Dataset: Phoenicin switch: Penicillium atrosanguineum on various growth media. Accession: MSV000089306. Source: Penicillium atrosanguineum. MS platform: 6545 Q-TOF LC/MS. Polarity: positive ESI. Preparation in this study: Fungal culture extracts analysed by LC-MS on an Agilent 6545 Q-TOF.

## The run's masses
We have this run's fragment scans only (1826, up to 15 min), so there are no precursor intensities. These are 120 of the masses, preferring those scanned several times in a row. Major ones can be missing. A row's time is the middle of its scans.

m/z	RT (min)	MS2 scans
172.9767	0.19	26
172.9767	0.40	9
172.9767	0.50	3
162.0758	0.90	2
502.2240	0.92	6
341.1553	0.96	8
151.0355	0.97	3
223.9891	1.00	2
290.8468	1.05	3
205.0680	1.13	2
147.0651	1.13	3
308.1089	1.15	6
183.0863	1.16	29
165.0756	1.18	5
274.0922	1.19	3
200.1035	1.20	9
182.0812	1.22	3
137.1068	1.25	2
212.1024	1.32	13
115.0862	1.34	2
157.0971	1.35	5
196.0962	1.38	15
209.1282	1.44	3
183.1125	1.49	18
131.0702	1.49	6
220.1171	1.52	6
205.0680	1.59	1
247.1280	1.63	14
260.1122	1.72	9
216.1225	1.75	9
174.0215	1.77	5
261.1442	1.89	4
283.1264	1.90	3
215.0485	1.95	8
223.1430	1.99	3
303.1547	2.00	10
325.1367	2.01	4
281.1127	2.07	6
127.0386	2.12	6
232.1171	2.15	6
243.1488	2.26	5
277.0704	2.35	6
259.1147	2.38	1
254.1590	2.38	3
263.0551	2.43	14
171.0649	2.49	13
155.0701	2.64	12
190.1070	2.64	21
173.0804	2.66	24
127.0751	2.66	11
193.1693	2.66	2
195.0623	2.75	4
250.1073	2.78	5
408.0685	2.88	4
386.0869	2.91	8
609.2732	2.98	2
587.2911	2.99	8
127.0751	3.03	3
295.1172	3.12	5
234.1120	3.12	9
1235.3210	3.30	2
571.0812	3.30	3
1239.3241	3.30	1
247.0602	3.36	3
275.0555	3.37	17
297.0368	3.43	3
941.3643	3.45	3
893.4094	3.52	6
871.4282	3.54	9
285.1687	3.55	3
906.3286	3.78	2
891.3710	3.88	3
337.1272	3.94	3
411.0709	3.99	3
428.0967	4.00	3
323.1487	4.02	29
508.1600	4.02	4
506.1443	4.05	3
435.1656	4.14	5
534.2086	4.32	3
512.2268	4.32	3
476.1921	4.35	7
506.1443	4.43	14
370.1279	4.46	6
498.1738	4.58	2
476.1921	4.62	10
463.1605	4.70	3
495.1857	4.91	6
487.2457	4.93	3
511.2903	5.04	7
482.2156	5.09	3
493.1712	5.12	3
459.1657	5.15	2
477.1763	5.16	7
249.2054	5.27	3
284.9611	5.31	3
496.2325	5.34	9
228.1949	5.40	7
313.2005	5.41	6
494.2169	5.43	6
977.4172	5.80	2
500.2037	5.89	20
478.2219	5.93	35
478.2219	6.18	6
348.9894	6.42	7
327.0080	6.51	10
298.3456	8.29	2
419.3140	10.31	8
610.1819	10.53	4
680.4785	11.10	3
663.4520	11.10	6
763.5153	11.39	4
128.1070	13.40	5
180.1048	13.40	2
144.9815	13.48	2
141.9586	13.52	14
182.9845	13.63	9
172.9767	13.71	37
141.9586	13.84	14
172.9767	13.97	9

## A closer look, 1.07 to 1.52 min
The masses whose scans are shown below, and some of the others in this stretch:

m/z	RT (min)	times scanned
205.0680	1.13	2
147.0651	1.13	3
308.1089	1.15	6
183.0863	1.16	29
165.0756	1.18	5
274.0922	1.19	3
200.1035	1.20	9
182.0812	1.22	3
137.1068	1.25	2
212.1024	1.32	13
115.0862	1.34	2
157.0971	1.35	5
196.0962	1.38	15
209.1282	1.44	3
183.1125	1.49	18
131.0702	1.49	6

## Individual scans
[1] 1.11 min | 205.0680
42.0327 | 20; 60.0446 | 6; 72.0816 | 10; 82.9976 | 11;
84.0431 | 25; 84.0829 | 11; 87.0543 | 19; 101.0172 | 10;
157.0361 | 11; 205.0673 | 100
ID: The ion is C6H14NaO6+. Another ion of the same compound would help confirm this.

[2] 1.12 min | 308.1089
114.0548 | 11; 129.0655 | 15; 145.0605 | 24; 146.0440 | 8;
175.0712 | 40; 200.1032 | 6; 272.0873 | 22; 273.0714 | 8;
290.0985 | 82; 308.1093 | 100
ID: Likely Aspergillomarasmine A, NC(CNC(CNC(CC(=O)O)C(=O)O)C(=O)O)C(=O)O (C10H17N3O8, [M+H]+). Confidence 0.73.
Chance of each structure for C10H17N3O8 [M+H]+: Aspergillomarasmine A, NC(CNC(CNC(CC(=O)O)C(=O)O)C(=O)O)C(=O)O (0.73); none of these (0.27)
Peak formulas, by exact mass: 308.1093 precursor; 290.0985 C10H16N3O7+ loss of H2O; 273.0714 C10H13N2O7+ loss of H2O + NH3; 272.0873 C10H14N3O6+ loss of 2 H2O; 200.1032 C8H14N3O3+ loss of C2H4O5; 175.0712 C6H11N2O4+ loss of C4H7NO4; 146.0440 C5H8NO4+ loss of C5H10N2O4; 145.0605 C5H9N2O3+ loss of C5H9NO5; 129.0655 C5H9N2O2+ loss of C5H9NO6; 114.0548 C5H8NO2+ loss of C5H10N2O6

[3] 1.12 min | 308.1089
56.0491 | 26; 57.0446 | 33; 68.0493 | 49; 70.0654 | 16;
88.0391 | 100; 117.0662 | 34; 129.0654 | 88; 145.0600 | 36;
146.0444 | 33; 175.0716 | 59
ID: [M+H]+ of C10H17N3O8; best candidate, uncertain: Aspergillomarasmine A, NC(CNC(CNC(CC(=O)O)C(=O)O)C(=O)O)C(=O)O. Confidence 0.60.
Chance of each structure for C10H17N3O8 [M+H]+: Aspergillomarasmine A, NC(CNC(CNC(CC(=O)O)C(=O)O)C(=O)O)C(=O)O (0.60); NC(CN(CC(=O)O)CC(=O)O)N(CC(=O)O)CC(=O)O (0.04); none of these (0.36)
Peak formulas, by exact mass: 175.0716 C6H11N2O4+ loss of C4H7NO4; 146.0444 C5H8NO4+ loss of C5H10N2O4; 145.0600 C5H9N2O3+ loss of C5H9NO5; 129.0654 C5H9N2O2+ loss of C5H9NO6; 117.0662 C4H9N2O2+ loss of C6H9NO6; 88.0391 C3H6NO2+; 70.0654 C4H8N+; 68.0493 C4H6N+; 57.0446 C2H5N2+; 56.0491 C3H6N+

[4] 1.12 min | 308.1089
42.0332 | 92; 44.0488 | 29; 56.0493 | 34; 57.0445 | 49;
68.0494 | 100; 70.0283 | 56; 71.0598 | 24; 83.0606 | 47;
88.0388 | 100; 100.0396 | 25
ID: C10H18N3O8+; most likely C10H17N3O8 as [M+H]+. No structure assigned. Confidence 0.77.
Chance of each structure for C10H17N3O8 [M+H]+: Aspergillomarasmine A, NC(CNC(CNC(CC(=O)O)C(=O)O)C(=O)O)C(=O)O (0.44); NC(CNCC(N)C(C(=O)O)C(=O)O)C(C(=O)O)C(=O)O (0.04); none of these (0.52)
Peak formulas, by exact mass: 100.0396 C4H6NO2+; 88.0388 C3H6NO2+; 83.0606 C4H7N2+; 71.0598 C3H7N2+; 70.0283 C3H4NO+; 68.0494 C4H6N+; 57.0445 C2H5N2+; 56.0493 C3H6N+; 44.0488 C2H6N+; 42.0332 C2H4N+

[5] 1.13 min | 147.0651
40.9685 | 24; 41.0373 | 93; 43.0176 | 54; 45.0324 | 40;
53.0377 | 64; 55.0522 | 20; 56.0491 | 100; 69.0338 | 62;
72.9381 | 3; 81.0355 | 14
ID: The ion is C6H11O4+. Another ion of the same compound would help confirm this.

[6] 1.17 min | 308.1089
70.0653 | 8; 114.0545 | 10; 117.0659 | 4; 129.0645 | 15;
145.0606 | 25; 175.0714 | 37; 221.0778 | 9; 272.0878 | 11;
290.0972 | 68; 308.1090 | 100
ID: Likely Aspergillomarasmine A, NC(CNC(CNC(CC(=O)O)C(=O)O)C(=O)O)C(=O)O (C10H17N3O8, [M+H]+). Confidence 0.72. Class: Carboxylic acids and derivatives.
Chance of each structure for C10H17N3O8 [M+H]+: Aspergillomarasmine A, NC(CNC(CNC(CC(=O)O)C(=O)O)C(=O)O)C(=O)O (0.72); none of these (0.28)
Peak formulas, by exact mass: 308.1090 precursor; 290.0972 C10H16N3O7+ loss of H2O; 272.0878 C10H14N3O6+ loss of 2 H2O; 221.0778 C7H13N2O6+ loss of C3H5NO2; 175.0714 C6H11N2O4+ loss of C4H7NO4; 145.0606 C5H9N2O3+ loss of C5H9NO5; 129.0645 C5H9N2O2+ loss of C5H9NO6; 117.0659 C4H9N2O2+ loss of C6H9NO6; 114.0545 C5H8NO2+ loss of C5H10N2O6; 70.0653 C4H8N+

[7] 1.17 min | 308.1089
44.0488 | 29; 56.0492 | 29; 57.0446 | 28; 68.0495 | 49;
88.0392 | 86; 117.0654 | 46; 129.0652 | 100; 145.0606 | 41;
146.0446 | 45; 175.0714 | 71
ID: [M+H]+ of C10H17N3O8; best candidate, uncertain: Aspergillomarasmine A, NC(CNC(CNC(CC(=O)O)C(=O)O)C(=O)O)C(=O)O. Confidence 0.60.
Chance of each structure for C10H17N3O8 [M+H]+: Aspergillomarasmine A, NC(CNC(CNC(CC(=O)O)C(=O)O)C(=O)O)C(=O)O (0.60); NC(CN(CC(=O)O)CC(=O)O)N(CC(=O)O)CC(=O)O (0.04); none of these (0.36)
Peak formulas, by exact mass: 175.0714 C6H11N2O4+ loss of C4H7NO4; 146.0446 C5H8NO4+ loss of C5H10N2O4; 145.0606 C5H9N2O3+ loss of C5H9NO5; 129.0652 C5H9N2O2+ loss of C5H9NO6; 117.0654 C4H9N2O2+ loss of C6H9NO6; 88.0392 C3H6NO2+; 68.0495 C4H6N+; 57.0446 C2H5N2+; 56.0492 C3H6N+; 44.0488 C2H6N+

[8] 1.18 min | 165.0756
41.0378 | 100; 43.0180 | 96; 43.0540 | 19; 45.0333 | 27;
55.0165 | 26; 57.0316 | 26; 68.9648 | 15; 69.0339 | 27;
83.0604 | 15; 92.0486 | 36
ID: C6H13O5+; most likely C6H12O5 as [M+H]+. No structure assigned. This scan alone may not settle the call. Confidence 0.89.
Chance of each structure for C6H12O5 [M+H]+: 2-[(1R)-1,2-dihydroxyethyl]oxolane-3,4-diol, OCC(O)C1OCC(O)C1O (0.22); 1,5-anhydro-glucitol, OCC1OCC(O)C(O)C1O (0.11); 1-[(2R)-oxiran-2-yl]butane-1,2,3,4-tetrol, OCC(O)C(O)C(O)C1CO1 (0.04); none of these (0.63)
Peak formulas, by exact mass: 69.0339 C4H5O+; 45.0333 C2H5O+ loss of C4H8O4; 43.0540 C3H7+ loss of C3H6O5; 43.0180 C2H3O+ loss of C4H10O4; 41.0378 C3H5+ loss of C3H8O5

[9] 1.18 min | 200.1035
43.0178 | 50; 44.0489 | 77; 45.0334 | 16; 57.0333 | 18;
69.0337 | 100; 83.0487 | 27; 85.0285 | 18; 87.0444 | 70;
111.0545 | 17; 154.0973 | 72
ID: Tentative composition C8H14N3O3+. Confidence 0.69.
Peak formulas, by exact mass: 154.0973 C7H12N3O+ loss of CH2O2; 111.0545 C5H7N2O+ loss of C3H7NO2; 87.0444 C4H7O2+ loss of C4H7N3O; 85.0285 C4H5O2+ loss of C4H9N3O; 83.0487 C5H7O+ loss of C3H7N3O2; 69.0337 C4H5O+ loss of C4H9N3O2; 57.0333 C3H5O+ loss of C5H9N3O2; 45.0334 C2H5O+ loss of C6H9N3O2; 44.0489 C2H6N+ loss of C6H8N2O3; 43.0178 C2H3O+ loss of C6H11N3O2

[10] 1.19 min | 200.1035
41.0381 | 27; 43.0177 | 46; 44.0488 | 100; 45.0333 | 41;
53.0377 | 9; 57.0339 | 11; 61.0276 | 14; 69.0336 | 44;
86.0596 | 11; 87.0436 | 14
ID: Tentative composition C8H14N3O3+. This scan alone may not settle the call. Confidence 0.80.
Peak formulas, by exact mass: 87.0436 C4H7O2+ loss of C4H7N3O; 86.0596 C4H8NO+ loss of C4H6N2O2; 69.0336 C4H5O+ loss of C4H9N3O2; 61.0276 C2H5O2+ loss of C6H9N3O; 57.0339 C3H5O+ loss of C5H9N3O2; 53.0377 C4H5+ loss of C4H9N3O3; 45.0333 C2H5O+ loss of C6H9N3O2; 44.0488 C2H6N+ loss of C6H8N2O3; 43.0177 C2H3O+ loss of C6H11N3O2; 41.0381 C3H5+ loss of C5H9N3O3

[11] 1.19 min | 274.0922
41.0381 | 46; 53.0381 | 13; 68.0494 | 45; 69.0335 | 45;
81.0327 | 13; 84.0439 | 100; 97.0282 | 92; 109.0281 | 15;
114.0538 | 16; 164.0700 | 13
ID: The ion is C11H16NO7+. This scan alone may not settle the call. Confidence 0.97.
Chance of each structure for C11H17NO8 [M+H-H2O]+: N-Fructosyl pyroglutamate, O=C(O)C1CCC(=O)N1CC1(O)OC(CO)C(O)C1O (0.11); O=C(O)C1CCC(=O)N1CC1(O)OCC(O)C(O)C1O (0.06); O=C(CN1C(=O)CCC1C(=O)O)C(O)C(O)C(O)CO (0.04); none of these (0.79)
Peak formulas, by exact mass: 164.0700 C9H10NO2+ loss of C2H6O5; 114.0538 C5H8NO2+ loss of C6H8O5; 109.0281 C6H5O2+ loss of C5H11NO5; 97.0282 C5H5O2+ loss of C6H11NO5; 84.0439 C4H6NO+ loss of C7H10O6; 81.0327 C5H5O+ loss of C6H11NO6; 69.0335 C4H5O+; 68.0494 C4H6N+; 53.0381 C4H5+; 41.0381 C3H5+

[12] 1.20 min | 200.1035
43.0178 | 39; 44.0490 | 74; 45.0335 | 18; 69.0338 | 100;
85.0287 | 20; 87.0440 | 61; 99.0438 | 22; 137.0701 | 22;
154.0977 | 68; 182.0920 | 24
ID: Tentative composition C8H14N3O3+. Confidence 0.69.
Peak formulas, by exact mass: 182.0920 C8H12N3O2+ loss of H2O; 154.0977 C7H12N3O+ loss of CH2O2; 137.0701 C7H9N2O+ loss of CH5NO2; 99.0438 C5H7O2+ loss of C3H7N3O; 87.0440 C4H7O2+ loss of C4H7N3O; 85.0287 C4H5O2+ loss of C4H9N3O; 69.0338 C4H5O+ loss of C4H9N3O2; 45.0335 C2H5O+ loss of C6H9N3O2; 44.0490 C2H6N+ loss of C6H8N2O3; 43.0178 C2H3O+ loss of C6H11N3O2

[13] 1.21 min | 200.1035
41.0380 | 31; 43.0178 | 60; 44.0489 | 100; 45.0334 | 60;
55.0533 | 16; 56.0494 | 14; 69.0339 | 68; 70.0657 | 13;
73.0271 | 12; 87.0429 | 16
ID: C8H14N3O3+; most likely C8H13N3O3 as [M+H]+. No structure assigned. This scan alone may not settle the call. Confidence 0.87.
Chance of each structure for C8H13N3O3 [M+H]+: 4-(2-imino-3-methyl-5-oxoimidazolidin-1-yl)butanoic acid, CN1CC(=O)N(CCCC(=O)O)C1=N (0.23); none of these (0.77)
Peak formulas, by exact mass: 70.0657 C4H8N+ loss of C4H6N2O3; 69.0339 C4H5O+ loss of C4H9N3O2; 56.0494 C3H6N+ loss of C5H8N2O3; 55.0533 C4H7+ loss of C4H7N3O3; 45.0334 C2H5O+ loss of C6H9N3O2; 44.0489 C2H6N+ loss of C6H8N2O3; 43.0178 C2H3O+ loss of C6H11N3O2; 41.0380 C3H5+ loss of C5H9N3O3

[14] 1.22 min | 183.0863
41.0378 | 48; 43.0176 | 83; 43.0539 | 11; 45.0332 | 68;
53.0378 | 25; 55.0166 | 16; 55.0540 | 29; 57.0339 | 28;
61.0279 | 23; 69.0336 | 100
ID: Tentative: Mannitol (C6H14O6, [M+H]+), C(O)C(O)C(O)C(O)C(O)CO, or a close isomer. No standard was run, so an isomer is possible.
Peak formulas, by exact mass: 69.0336 C4H5O+; 61.0279 C2H5O2+ loss of C4H10O4; 57.0339 C3H5O+; 55.0540 C4H7+; 53.0378 C4H5+; 45.0332 C2H5O+ loss of C4H10O5; 43.0539 C3H7+ loss of C3H8O6; 43.0176 C2H3O+; 41.0378 C3H5+

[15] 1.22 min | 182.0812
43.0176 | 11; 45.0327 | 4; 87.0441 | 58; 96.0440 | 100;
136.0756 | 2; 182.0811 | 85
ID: C9H12NO3+; most likely C9H12NO3 as [M]+. No structure assigned. Confidence 0.85.
Chance of each structure for C9H12NO3 [M]+: O=C(O)CCC[n+]1cccc(O)c1 (in silico) (0.20); none of these (0.80)
Peak formulas, by exact mass: 182.0811 precursor; 96.0440 C5H6NO+ loss of C4H6O2; 87.0441 C4H7O2+ loss of C5H5NO; 45.0327 C2H5O+ loss of C7H7NO2; 43.0176 C2H3O+ loss of C7H9NO2

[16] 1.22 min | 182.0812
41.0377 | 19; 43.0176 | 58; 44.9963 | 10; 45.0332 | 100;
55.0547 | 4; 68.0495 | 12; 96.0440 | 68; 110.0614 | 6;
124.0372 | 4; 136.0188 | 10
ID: Tentative composition C9H12NO3+. Confidence 0.60.
Chance of each structure for C9H12NO3 [M]+: O=C(O)CCC[n+]1cccc(O)c1 (in silico) (0.18); none of these (0.82)
Peak formulas, by exact mass: 96.0440 C5H6NO+ loss of C4H6O2; 68.0495 C4H6N+ loss of C5H6O3; 55.0547 C4H7+ loss of C5H5NO3; 45.0332 C2H5O+ loss of C7H7NO2; 44.9963 CHO2+ loss of C8H11NO; 43.0176 C2H3O+ loss of C7H9NO2; 41.0377 C3H5+ loss of C6H7NO3

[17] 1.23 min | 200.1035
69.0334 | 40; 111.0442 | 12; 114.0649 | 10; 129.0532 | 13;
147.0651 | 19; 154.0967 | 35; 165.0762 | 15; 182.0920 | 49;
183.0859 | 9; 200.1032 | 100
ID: C8H14N3O3+; most likely C8H13N3O3 as [M+H]+. No structure assigned. Confidence 0.95.
Chance of each structure for C8H13N3O3 [M+H]+: 4-(2-imino-3-methyl-5-oxoimidazolidin-1-yl)butanoic acid, CN1CC(=O)N(CCCC(=O)O)C1=N (0.26); none of these (0.74)
Peak formulas, by exact mass: 200.1032 precursor; 182.0920 C8H12N3O2+ loss of H2O; 154.0967 C7H12N3O+ loss of CH2O2; 114.0649 C4H8N3O+ loss of C4H6O2; 111.0442 C6H7O2+ loss of C2H7N3O; 69.0334 C4H5O+ loss of C4H9N3O2

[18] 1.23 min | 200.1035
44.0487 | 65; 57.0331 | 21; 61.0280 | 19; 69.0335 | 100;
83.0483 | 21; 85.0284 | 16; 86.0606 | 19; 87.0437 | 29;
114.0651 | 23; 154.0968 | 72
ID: Tentative composition C8H14N3O3+. Confidence 0.69.
Peak formulas, by exact mass: 154.0968 C7H12N3O+ loss of CH2O2; 114.0651 C4H8N3O+ loss of C4H6O2; 87.0437 C4H7O2+ loss of C4H7N3O; 86.0606 C4H8NO+ loss of C4H6N2O2; 85.0284 C4H5O2+ loss of C4H9N3O; 83.0483 C5H7O+ loss of C3H7N3O2; 69.0335 C4H5O+ loss of C4H9N3O2; 61.0280 C2H5O2+ loss of C6H9N3O; 57.0331 C3H5O+ loss of C5H9N3O2; 44.0487 C2H6N+ loss of C6H8N2O3

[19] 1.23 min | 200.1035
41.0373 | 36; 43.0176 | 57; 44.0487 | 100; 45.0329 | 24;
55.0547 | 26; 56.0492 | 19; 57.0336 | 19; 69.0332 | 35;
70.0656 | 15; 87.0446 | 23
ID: C8H14N3O3+; most likely C8H13N3O3 as [M+H]+. No structure assigned. This scan alone may not settle the call. Confidence 0.86.
Chance of each structure for C8H13N3O3 [M+H]+: 4-(2-imino-3-methyl-5-oxoimidazolidin-1-yl)butanoic acid, CN1CC(=O)N(CCCC(=O)O)C1=N (0.23); none of these (0.77)
Peak formulas, by exact mass: 87.0446 C4H7O2+ loss of C4H7N3O; 70.0656 C4H8N+ loss of C4H6N2O3; 69.0332 C4H5O+ loss of C4H9N3O2; 57.0336 C3H5O+ loss of C5H9N3O2; 56.0492 C3H6N+ loss of C5H8N2O3; 55.0547 C4H7+ loss of C4H7N3O3; 45.0329 C2H5O+ loss of C6H9N3O2; 44.0487 C2H6N+ loss of C6H8N2O3; 43.0176 C2H3O+ loss of C6H11N3O2

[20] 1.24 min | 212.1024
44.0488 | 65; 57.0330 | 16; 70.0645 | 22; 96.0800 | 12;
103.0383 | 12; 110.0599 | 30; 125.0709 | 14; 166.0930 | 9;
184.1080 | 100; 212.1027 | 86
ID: C9H14N3O3+; most likely C9H13N3O3 as [M+H]+. No structure assigned. Confidence 0.91.
Peak formulas, by exact mass: 212.1027 precursor; 184.1080 C8H14N3O2+ loss of CO; 125.0709 C6H9N2O+ loss of C3H5NO2; 110.0599 C6H8NO+ loss of C3H6N2O2; 103.0383 C4H7O3+ loss of C5H7N3; 96.0800 C6H10N+ loss of C3H4N2O3; 70.0645 C4H8N+ loss of C5H6N2O3; 57.0330 C3H5O+ loss of C6H9N3O2; 44.0488 C2H6N+ loss of C7H8N2O3

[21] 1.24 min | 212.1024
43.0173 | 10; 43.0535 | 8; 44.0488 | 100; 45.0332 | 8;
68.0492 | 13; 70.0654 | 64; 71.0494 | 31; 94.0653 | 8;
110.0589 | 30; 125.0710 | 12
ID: Tentative composition C9H14N3O3+. Confidence 0.67.
Peak formulas, by exact mass: 125.0710 C6H9N2O+ loss of C3H5NO2; 110.0589 C6H8NO+ loss of C3H6N2O2; 94.0653 C6H8N+ loss of C3H6N2O3; 71.0494 C4H7O+ loss of C5H7N3O2; 70.0654 C4H8N+ loss of C5H6N2O3; 68.0492 C4H6N+ loss of C5H8N2O3; 45.0332 C2H5O+ loss of C7H9N3O2; 44.0488 C2H6N+ loss of C7H8N2O3; 43.0535 C3H7+ loss of C6H7N3O3; 43.0173 C2H3O+ loss of C7H11N3O2

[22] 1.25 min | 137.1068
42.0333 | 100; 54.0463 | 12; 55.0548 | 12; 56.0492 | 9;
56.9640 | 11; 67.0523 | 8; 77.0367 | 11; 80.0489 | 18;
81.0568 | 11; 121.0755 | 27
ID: C8H13N2+; most likely C8H12N2 as [M+H]+. No structure assigned. Confidence 0.90.
Chance of each structure: 2,3,5,6-Tetramethylpyrazine, Cc1nc(C)c(C)nc1C as [M+H]+ (0.23); 5-Ethyl-2,3-dimethylpyrazine, CCc1cnc(C)c(C)n1 as [M+H]+ (0.15); 2-ethyl-3,5-dimethylpyrazine, CCc1ncc(C)nc1C as [M+H]+ (0.10); 1,2,4,5-tetramethylpyrimidin-1-ium, Cc1c[n+](C)c(C)nc1C as [M]+ (0.07); 1,2,3,6-tetramethylpyrazin-1-ium, Cc1ncc(C)[n+](C)c1C as [M]+ (0.07); none of these (0.38)
Peak formulas, by exact mass: 121.0755 C7H9N2+ loss of CH4; 80.0489 C5H6N+ loss of C3H7N; 56.0492 C3H6N+ loss of C5H7N; 55.0548 C4H7+ loss of C4H6N2; 42.0333 C2H4N+ loss of C6H9N

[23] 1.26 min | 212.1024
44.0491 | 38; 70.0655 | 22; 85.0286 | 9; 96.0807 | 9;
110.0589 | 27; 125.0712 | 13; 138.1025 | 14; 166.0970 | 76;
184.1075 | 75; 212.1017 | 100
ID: C9H14N3O3+; most likely C9H13N3O3 as [M+H]+. No structure assigned. Confidence 0.89. Class: Carboxylic acids and derivatives.
Peak formulas, by exact mass: 212.1017 precursor; 184.1075 C8H14N3O2+ loss of CO; 166.0970 C8H12N3O+ loss of CH2O2; 138.1025 C7H12N3+ loss of C2H2O3; 125.0712 C6H9N2O+ loss of C3H5NO2; 110.0589 C6H8NO+ loss of C3H6N2O2; 96.0807 C6H10N+ loss of C3H4N2O3; 85.0286 C4H5O2+ loss of C5H9N3O; 70.0655 C4H8N+ loss of C5H6N2O3; 44.0491 C2H6N+ loss of C7H8N2O3

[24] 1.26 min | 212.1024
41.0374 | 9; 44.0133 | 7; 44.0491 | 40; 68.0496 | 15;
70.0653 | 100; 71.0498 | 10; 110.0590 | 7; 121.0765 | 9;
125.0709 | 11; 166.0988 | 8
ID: C9H14N3O3+; most likely C9H13N3O3 as [M+H]+. No structure assigned. Confidence 0.94.
Peak formulas, by exact mass: 125.0709 C6H9N2O+ loss of C3H5NO2; 121.0765 C7H9N2+ loss of C2H5NO3; 110.0590 C6H8NO+ loss of C3H6N2O2; 71.0498 C4H7O+ loss of C5H7N3O2; 70.0653 C4H8N+ loss of C5H6N2O3; 68.0496 C4H6N+ loss of C5H8N2O3; 44.0491 C2H6N+ loss of C7H8N2O3; 44.0133 CH2NO+ loss of C8H12N2O2; 41.0374 C3H5+ loss of C6H9N3O3

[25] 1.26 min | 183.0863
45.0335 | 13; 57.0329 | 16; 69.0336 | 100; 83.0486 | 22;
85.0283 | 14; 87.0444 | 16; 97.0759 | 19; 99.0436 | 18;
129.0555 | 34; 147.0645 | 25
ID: [M+H]+ of C6H14O6. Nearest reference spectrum Mannitol, OC(CO)C(O)C(O)C(O)CO; the fit is partial, so an isomer is as likely.
Peak formulas, by exact mass: 147.0645 C6H11O4+ loss of 2 H2O; 129.0555 C6H9O3+ loss of 3 H2O; 99.0436 C5H7O2+; 87.0444 C4H7O2+; 85.0283 C4H5O2+; 83.0486 C5H7O+; 69.0336 C4H5O+; 57.0329 C3H5O+

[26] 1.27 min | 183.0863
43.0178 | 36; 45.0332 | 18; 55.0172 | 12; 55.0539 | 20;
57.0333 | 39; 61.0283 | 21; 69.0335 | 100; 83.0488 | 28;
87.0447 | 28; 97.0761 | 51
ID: Tentatively Mannitol, OCC(O)C(O)C(O)C(O)CO or a related isomer (C6H14O6, [M+H]+). Confidence 0.62. Class: Organooxygen compounds.
Peak formulas, by exact mass: 87.0447 C4H7O2+; 83.0488 C5H7O+; 69.0335 C4H5O+; 61.0283 C2H5O2+ loss of C4H10O4; 57.0333 C3H5O+; 55.0539 C4H7+; 55.0172 C3H3O+; 45.0332 C2H5O+ loss of C4H10O5; 43.0178 C2H3O+

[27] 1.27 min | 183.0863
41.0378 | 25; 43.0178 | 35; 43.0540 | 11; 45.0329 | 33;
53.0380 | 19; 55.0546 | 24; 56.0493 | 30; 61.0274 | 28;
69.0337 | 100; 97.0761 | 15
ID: Tentatively Mannitol, OCC(O)C(O)C(O)C(O)CO or a related isomer (C6H14O6, [M+H]+). Confidence 0.53.
Peak formulas, by exact mass: 69.0337 C4H5O+; 61.0274 C2H5O2+ loss of C4H10O4; 55.0546 C4H7+; 53.0380 C4H5+; 45.0329 C2H5O+ loss of C4H10O5; 43.0540 C3H7+ loss of C3H8O6; 43.0178 C2H3O+; 41.0378 C3H5+

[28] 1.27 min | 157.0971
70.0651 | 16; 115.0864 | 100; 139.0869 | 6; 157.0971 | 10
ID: C7H13N2O2+; most likely C7H12N2O2 as [M+H]+. No structure assigned. Confidence 0.84.
Chance of each structure for C7H12N2O2 [M+H]+: CC(=O)NC1CCCNC1=O (0.33); none of these (0.67)
Peak formulas, by exact mass: 157.0971 precursor; 139.0869 C7H11N2O+ loss of H2O; 115.0864 C5H11N2O+ loss of C2H2O; 70.0651 C4H8N+ loss of C3H5NO2

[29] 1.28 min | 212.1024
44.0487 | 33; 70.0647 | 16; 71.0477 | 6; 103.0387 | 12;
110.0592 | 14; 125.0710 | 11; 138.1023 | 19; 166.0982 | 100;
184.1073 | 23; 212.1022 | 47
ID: C9H14N3O3+; most likely C9H13N3O3 as [M+H]+. No structure assigned. Confidence 0.92. Class: Carboxylic acids and derivatives.
Peak formulas, by exact mass: 212.1022 precursor; 184.1073 C8H14N3O2+ loss of CO; 166.0982 C8H12N3O+ loss of CH2O2; 138.1023 C7H12N3+ loss of C2H2O3; 125.0710 C6H9N2O+ loss of C3H5NO2; 110.0592 C6H8NO+ loss of C3H6N2O2; 103.0387 C4H7O3+ loss of C5H7N3; 70.0647 C4H8N+ loss of C5H6N2O3; 44.0487 C2H6N+ loss of C7H8N2O3

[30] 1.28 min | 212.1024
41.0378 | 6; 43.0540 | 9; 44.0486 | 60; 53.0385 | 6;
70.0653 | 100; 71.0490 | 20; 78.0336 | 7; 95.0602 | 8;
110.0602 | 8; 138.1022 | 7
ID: Tentative composition C9H14N3O3+. Confidence 0.67.
Peak formulas, by exact mass: 138.1022 C7H12N3+ loss of C2H2O3; 110.0602 C6H8NO+ loss of C3H6N2O2; 95.0602 C5H7N2+ loss of C4H7NO3; 78.0336 C5H4N+ loss of C4H10N2O3; 71.0490 C4H7O+ loss of C5H7N3O2; 70.0653 C4H8N+ loss of C5H6N2O3; 53.0385 C4H5+ loss of C5H9N3O3; 44.0486 C2H6N+ loss of C7H8N2O3; 43.0540 C3H7+ loss of C6H7N3O3; 41.0378 C3H5+ loss of C6H9N3O3

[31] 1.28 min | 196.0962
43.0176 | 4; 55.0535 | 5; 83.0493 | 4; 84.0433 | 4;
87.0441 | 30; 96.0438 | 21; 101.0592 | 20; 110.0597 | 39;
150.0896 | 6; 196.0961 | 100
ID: The ion is C10H14NO3+. Confidence 1.00.
Chance of each structure for C10H13NO3 [M+H]+: 4-(2-methyl-6-oxo-1-pyridinyl)butanoic acid, Cc1cccc(=O)n1CCCC(=O)O (0.07); 4-(3-methyl-2-oxo-1-pyridinyl)butanoic acid, Cc1cccn(CCCC(=O)O)c1=O (0.04); 4-(4-methyl-2-oxo-1-pyridinyl)butanoic acid, Cc1ccn(CCCC(=O)O)c(=O)c1 (0.04); none of these (0.85)
Peak formulas, by exact mass: 196.0961 precursor; 110.0597 C6H8NO+ loss of C4H6O2; 101.0592 C5H9O2+ loss of C5H5NO; 96.0438 C5H6NO+ loss of C5H8O2; 87.0441 C4H7O2+ loss of C6H7NO; 84.0433 C4H6NO+ loss of C6H8O2; 83.0493 C5H7O+ loss of C5H7NO2; 55.0535 C4H7+ loss of C6H7NO3; 43.0176 C2H3O+ loss of C8H11NO2

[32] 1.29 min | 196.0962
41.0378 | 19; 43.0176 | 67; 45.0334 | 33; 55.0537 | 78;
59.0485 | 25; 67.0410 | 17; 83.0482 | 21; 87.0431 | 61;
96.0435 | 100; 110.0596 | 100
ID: The ion is C10H14NO3+. Confidence 0.99.
Peak formulas, by exact mass: 110.0596 C6H8NO+ loss of C4H6O2; 96.0435 C5H6NO+ loss of C5H8O2; 87.0431 C4H7O2+ loss of C6H7NO; 83.0482 C5H7O+ loss of C5H7NO2; 59.0485 C3H7O+ loss of C7H7NO2; 55.0537 C4H7+ loss of C6H7NO3; 45.0334 C2H5O+ loss of C8H9NO2; 43.0176 C2H3O+ loss of C8H11NO2; 41.0378 C3H5+ loss of C7H9NO3

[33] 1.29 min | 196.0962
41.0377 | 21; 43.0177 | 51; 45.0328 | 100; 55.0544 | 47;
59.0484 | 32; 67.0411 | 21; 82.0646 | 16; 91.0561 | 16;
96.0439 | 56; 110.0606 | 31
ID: The ion is C10H14NO3+. Confidence 0.99.
Peak formulas, by exact mass: 110.0606 C6H8NO+ loss of C4H6O2; 96.0439 C5H6NO+ loss of C5H8O2; 82.0646 C5H8N+ loss of C5H6O3; 59.0484 C3H7O+ loss of C7H7NO2; 55.0544 C4H7+ loss of C6H7NO3; 45.0328 C2H5O+ loss of C8H9NO2; 43.0177 C2H3O+ loss of C8H11NO2; 41.0377 C3H5+ loss of C7H9NO3

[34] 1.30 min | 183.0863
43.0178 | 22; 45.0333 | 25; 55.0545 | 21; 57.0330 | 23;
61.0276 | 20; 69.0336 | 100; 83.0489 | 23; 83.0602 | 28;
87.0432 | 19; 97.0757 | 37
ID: Tentatively Mannitol, OCC(O)C(O)C(O)C(O)CO or a related isomer (C6H14O6, [M+H]+). Confidence 0.62.
Peak formulas, by exact mass: 87.0432 C4H7O2+; 83.0489 C5H7O+; 69.0336 C4H5O+; 61.0276 C2H5O2+ loss of C4H10O4; 57.0330 C3H5O+; 55.0545 C4H7+; 45.0333 C2H5O+ loss of C4H10O5; 43.0178 C2H3O+

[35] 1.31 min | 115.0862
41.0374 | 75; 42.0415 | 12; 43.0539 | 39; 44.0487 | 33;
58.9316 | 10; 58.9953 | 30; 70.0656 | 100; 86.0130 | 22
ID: The ion is C5H11N2O+. Confidence 1.00.
Peak formulas, by exact mass: 70.0656 C4H8N+ loss of CH3NO; 44.0487 C2H6N+ loss of C3H5NO; 43.0539 C3H7+ loss of C2H4N2O; 41.0374 C3H5+ loss of C2H6N2O

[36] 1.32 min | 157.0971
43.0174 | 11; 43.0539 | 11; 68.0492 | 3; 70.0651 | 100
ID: C7H13N2O2+; most likely C7H12N2O2 as [M+H]+. No structure assigned. Confidence 0.82.
Chance of each structure for C7H12N2O2 [M+H]+: CC(=O)NC1CCCNC1=O (0.07); 1-acetylpyrrolidine-2-carboxamide, CC(=O)N1CCCC1C(N)=O (0.04); none of these (0.89)
Peak formulas, by exact mass: 70.0651 C4H8N+ loss of C3H5NO2; 43.0539 C3H7+ loss of C4H6N2O2; 43.0174 C2H3O+ loss of C5H10N2O

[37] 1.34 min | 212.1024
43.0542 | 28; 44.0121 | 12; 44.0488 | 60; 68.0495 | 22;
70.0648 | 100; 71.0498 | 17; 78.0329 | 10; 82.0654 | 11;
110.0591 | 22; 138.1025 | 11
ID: Tentative composition C9H14N3O3+. Confidence 0.67.
Peak formulas, by exact mass: 138.1025 C7H12N3+ loss of C2H2O3; 110.0591 C6H8NO+ loss of C3H6N2O2; 82.0654 C5H8N+ loss of C4H6N2O3; 78.0329 C5H4N+ loss of C4H10N2O3; 71.0498 C4H7O+ loss of C5H7N3O2; 70.0648 C4H8N+ loss of C5H6N2O3; 68.0495 C4H6N+ loss of C5H8N2O3; 44.0488 C2H6N+ loss of C7H8N2O3; 44.0121 CH2NO+ loss of C8H12N2O2; 43.0542 C3H7+ loss of C6H7N3O3

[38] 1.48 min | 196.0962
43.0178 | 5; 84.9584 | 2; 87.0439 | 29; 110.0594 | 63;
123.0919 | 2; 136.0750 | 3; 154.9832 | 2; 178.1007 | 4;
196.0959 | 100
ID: The ion is C10H14NO3+. Confidence 1.00.
Chance of each structure for C10H13NO3 [M+H]+: 4-(2-methyl-6-oxo-1-pyridinyl)butanoic acid, Cc1cccc(=O)n1CCCC(=O)O (0.07); 4-(3-methyl-2-oxo-1-pyridinyl)butanoic acid, Cc1cccn(CCCC(=O)O)c1=O (0.04); 4-(4-methyl-2-oxo-1-pyridinyl)butanoic acid, Cc1ccn(CCCC(=O)O)c(=O)c1 (0.04); none of these (0.85)
Peak formulas, by exact mass: 196.0959 precursor; 136.0750 C8H10NO+ loss of C2H4O2; 110.0594 C6H8NO+ loss of C4H6O2; 87.0439 C4H7O2+ loss of C6H7NO; 43.0178 C2H3O+ loss of C8H11NO2

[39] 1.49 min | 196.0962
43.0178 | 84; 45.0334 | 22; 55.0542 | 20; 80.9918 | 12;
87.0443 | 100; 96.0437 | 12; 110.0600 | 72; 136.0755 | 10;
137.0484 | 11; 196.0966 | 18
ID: The ion is C10H14NO3+. Confidence 1.00.
Peak formulas, by exact mass: 196.0966 precursor; 136.0755 C8H10NO+ loss of C2H4O2; 110.0600 C6H8NO+ loss of C4H6O2; 96.0437 C5H6NO+ loss of C5H8O2; 87.0443 C4H7O2+ loss of C6H7NO; 55.0542 C4H7+ loss of C6H7NO3; 45.0334 C2H5O+ loss of C8H9NO2; 43.0178 C2H3O+ loss of C8H11NO2

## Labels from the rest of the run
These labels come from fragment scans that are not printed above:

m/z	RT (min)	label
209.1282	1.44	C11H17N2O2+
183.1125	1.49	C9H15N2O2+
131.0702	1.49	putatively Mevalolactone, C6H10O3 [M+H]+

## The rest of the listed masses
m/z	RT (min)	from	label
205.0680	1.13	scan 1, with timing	probably [M+Na]+ of the molecule that gives 183.0863 (tentatively Mannitol or an isomer)
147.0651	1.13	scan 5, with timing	probably [M+H-2H2O]+ of the molecule that gives 183.0863 (tentatively Mannitol or an isomer)
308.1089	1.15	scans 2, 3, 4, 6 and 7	likely Aspergillomarasmine A, C10H17N3O8 [M+H]+
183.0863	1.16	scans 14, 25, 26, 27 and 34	tentatively Mannitol or an isomer, C6H14O6 [M+H]+
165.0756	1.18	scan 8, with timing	probably [M+H-H2O]+ of the molecule that gives 183.0863 (tentatively Mannitol or an isomer)
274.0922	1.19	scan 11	probably C11H16NO7+
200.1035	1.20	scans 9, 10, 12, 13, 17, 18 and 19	probably C8H13N3O3 [M+H]+
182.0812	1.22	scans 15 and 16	probably C9H12NO3 [M]+
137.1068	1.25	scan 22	probably C8H12N2 [M+H]+
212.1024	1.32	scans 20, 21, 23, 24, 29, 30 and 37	probably C9H13N3O3 [M+H]+
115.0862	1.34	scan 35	C5H11N2O+
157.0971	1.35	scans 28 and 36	probably C7H12N2O2 [M+H]+
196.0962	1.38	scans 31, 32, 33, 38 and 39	C10H14NO3+

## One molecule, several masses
- At 1.16 min, 4 masses probably come from one molecule, tentatively Mannitol or an isomer (C6H14O6): 183.0863 [M+H]+, 205.0680 [M+Na]+, 165.0756 [M+H-H2O]+ and 147.0651 [M+H-2H2O]+.